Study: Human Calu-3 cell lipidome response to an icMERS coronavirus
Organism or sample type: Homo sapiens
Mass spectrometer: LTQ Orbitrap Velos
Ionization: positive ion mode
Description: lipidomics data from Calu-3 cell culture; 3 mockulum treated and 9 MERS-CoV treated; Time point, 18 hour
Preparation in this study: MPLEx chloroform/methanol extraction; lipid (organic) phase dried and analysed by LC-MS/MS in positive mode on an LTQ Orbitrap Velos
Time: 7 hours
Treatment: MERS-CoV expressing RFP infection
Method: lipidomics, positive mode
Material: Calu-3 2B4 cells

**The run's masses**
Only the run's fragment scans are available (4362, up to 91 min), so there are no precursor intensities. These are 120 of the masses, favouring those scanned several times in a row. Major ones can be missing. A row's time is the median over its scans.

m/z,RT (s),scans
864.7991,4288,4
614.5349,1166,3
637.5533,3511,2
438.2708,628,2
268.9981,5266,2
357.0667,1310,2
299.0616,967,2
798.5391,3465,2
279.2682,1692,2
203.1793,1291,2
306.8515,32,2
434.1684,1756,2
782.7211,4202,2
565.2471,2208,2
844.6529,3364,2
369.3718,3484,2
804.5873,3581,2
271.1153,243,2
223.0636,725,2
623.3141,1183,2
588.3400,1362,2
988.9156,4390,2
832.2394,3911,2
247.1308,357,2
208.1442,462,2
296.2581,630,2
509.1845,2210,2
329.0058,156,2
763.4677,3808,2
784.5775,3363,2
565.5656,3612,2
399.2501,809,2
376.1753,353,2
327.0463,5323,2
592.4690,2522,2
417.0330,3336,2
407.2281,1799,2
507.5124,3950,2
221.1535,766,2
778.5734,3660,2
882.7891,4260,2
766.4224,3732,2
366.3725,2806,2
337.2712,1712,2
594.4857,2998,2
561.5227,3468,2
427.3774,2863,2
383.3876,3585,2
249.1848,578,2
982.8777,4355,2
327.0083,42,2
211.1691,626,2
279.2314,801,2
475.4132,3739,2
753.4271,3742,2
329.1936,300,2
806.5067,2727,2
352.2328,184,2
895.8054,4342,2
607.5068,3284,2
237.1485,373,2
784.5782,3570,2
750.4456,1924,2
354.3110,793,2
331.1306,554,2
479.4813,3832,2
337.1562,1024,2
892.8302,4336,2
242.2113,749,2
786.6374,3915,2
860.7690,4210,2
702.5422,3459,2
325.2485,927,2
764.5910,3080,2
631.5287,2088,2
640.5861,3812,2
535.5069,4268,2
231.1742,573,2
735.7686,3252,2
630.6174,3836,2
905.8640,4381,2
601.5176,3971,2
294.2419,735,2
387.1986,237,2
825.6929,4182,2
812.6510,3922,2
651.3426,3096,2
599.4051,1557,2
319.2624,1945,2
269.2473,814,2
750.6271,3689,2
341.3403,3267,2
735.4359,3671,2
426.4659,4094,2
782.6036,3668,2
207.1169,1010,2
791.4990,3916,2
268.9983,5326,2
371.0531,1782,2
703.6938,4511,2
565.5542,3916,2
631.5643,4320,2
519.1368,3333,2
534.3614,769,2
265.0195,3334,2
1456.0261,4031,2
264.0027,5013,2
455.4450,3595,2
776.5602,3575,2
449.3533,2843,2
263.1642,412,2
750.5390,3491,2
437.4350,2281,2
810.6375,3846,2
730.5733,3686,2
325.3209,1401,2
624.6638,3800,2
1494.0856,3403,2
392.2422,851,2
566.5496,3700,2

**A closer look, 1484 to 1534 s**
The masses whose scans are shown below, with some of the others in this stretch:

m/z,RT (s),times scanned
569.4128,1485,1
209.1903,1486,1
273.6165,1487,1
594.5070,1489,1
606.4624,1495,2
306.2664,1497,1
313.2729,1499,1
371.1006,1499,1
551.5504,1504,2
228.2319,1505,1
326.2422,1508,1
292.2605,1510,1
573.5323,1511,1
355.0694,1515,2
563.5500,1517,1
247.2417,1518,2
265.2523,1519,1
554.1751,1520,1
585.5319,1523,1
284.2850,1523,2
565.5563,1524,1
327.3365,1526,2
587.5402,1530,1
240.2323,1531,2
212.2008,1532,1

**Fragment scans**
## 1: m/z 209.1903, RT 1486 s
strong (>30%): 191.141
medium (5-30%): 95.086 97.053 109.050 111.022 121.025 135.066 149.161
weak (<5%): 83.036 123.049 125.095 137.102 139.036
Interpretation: Best ion formula, uncertain: C14H25O+. This scan alone may not settle the call. Much of the strong signal is not assigned to this ion.

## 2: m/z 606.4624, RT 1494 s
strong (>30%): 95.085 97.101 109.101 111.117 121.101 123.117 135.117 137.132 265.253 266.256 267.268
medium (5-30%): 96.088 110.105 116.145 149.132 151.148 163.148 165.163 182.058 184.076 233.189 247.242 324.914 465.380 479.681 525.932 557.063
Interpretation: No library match. Ranked ion formulas (unconfirmed): C38H60N3O3+ 0.38. Small ions: 165.163 C12H21+, 163.148 C12H19+, 151.148 C11H19+, 149.132 C11H17+, 137.132 C10H17+, 135.117 C10H15+, 123.117 C9H15+, 121.101 C9H13+, 111.117 C8H15+, 109.101 C8H13+, 97.101 C7H13+, 95.085 C7H11+.

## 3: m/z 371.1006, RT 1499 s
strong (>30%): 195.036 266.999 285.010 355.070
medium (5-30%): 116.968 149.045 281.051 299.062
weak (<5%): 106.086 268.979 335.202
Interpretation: Reads as siloxane background ion.

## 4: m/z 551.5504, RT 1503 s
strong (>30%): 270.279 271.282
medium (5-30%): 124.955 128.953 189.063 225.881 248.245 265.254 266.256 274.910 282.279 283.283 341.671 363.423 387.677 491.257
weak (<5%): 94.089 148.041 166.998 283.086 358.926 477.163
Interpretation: Best ion formula, uncertain: C35H71N2O2+.
Candidates for C35H70N2O2 [M+H]+, with the chance of each: 50% N-[(heptadecanoylamino)methyl]heptadecanamide, CCCCCCCCCCCCCCCCC(=O)NCNC(=O)CCCCCCCCCCCCCCCC; 50% not listed
Assigned peaks: 282.279 = C18H36NO+; 270.279 = C17H36NO+

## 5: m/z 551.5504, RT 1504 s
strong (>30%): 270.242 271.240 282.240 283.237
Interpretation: Ion formula C35H71N2O2+; adduct and structure open. This scan alone may not settle the call.

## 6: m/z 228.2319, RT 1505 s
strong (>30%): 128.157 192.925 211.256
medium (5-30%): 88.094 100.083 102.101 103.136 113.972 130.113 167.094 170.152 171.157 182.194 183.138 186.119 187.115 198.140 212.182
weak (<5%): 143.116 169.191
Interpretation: Best ion formula, uncertain: C14H30NO+. This scan alone may not settle the call.

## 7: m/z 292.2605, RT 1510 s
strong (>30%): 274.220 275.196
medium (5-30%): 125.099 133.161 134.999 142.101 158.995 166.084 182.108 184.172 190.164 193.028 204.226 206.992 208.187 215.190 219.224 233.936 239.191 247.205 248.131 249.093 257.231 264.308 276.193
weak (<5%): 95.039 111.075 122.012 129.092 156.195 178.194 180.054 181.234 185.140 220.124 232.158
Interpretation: Best ion formula, uncertain: C17H35NNaO+. This ion alone may not settle the call.

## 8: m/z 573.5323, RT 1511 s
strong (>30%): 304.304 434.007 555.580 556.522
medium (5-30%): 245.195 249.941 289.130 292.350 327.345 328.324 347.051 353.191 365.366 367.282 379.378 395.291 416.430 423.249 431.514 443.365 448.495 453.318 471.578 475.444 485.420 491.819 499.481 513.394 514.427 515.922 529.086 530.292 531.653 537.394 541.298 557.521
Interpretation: Ion formula C35H70N2NaO2+; adduct and structure open. This ion alone may not settle the call. Much of the strong signal is not assigned to this ion.

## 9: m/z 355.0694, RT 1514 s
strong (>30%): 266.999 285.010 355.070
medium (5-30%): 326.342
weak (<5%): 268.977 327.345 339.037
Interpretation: Reads as siloxane background ion.

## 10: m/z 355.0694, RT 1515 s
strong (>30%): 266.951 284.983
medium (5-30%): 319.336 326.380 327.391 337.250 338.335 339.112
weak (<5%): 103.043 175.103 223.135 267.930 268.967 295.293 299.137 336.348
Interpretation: Reads as siloxane background ion. This scan alone may not settle the call.

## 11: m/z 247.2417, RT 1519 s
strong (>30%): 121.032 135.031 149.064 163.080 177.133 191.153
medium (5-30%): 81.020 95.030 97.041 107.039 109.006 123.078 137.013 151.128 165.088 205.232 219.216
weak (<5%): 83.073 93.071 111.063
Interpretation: Ion formula C18H31+; adduct and structure open. This scan alone may not settle the call. Much of the strong signal is not assigned to this ion.

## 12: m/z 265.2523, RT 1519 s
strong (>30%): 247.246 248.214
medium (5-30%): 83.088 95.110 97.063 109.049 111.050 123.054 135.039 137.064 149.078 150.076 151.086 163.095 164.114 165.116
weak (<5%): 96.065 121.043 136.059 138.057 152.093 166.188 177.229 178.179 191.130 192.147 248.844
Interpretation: Best ion formula, uncertain: C18H33O+.

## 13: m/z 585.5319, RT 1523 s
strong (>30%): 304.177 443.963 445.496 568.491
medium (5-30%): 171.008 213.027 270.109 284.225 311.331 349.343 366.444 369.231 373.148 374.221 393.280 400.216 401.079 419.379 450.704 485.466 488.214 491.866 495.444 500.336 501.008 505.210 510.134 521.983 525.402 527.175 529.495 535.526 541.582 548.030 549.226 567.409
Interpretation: Ion formula C36H70N2NaO2+; adduct and structure open. This ion alone may not settle the call.

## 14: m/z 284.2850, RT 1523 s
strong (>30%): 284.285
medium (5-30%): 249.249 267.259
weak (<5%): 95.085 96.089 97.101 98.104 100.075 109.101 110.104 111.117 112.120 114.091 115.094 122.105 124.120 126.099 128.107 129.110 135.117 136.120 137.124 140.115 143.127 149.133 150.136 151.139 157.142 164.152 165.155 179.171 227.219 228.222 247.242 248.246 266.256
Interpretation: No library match. No formula scored well. Neutral losses: NH3 to 267.259, H2O + NH3 to 249.249.

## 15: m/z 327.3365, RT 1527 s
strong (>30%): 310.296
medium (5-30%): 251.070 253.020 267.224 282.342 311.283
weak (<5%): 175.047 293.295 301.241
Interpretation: Ion formula C20H43N2O+; adduct and structure open. This scan alone may not settle the call.

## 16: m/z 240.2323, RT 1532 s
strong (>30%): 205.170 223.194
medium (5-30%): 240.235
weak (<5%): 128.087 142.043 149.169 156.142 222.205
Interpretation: Best ion formula, uncertain: C15H30NO+. This scan alone may not settle the call.

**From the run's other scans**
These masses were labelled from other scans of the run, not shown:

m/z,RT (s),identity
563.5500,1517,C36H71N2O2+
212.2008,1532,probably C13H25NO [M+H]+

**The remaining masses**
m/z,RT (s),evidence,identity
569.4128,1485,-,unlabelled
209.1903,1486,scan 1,tentatively C14H25O+ (the spectrum may be mixed)
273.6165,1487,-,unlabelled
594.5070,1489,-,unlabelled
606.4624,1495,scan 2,unlabelled
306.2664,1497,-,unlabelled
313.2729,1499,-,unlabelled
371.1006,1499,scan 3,probably a siloxane background ion
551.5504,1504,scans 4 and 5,tentatively C35H71N2O2+
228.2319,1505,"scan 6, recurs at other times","tentatively C14H30NO+ (perhaps background, or a peak's tail)"
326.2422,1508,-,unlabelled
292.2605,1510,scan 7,tentatively C17H35NNaO+
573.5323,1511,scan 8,probably C35H70N2NaO2+ (the spectrum may be mixed)
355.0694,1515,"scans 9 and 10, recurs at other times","probably a siloxane background ion (perhaps background, or a peak's tail)"
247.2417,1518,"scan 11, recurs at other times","probably C18H31+ (the spectrum may be mixed) (perhaps background, or a peak's tail)"
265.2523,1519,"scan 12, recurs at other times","tentatively C18H33O+ (perhaps background, or a peak's tail)"
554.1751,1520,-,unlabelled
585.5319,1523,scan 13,probably C36H70N2NaO2+
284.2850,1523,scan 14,unlabelled
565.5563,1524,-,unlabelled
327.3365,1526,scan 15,probably C20H43N2O+
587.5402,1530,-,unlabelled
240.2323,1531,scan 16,tentatively C15H30NO+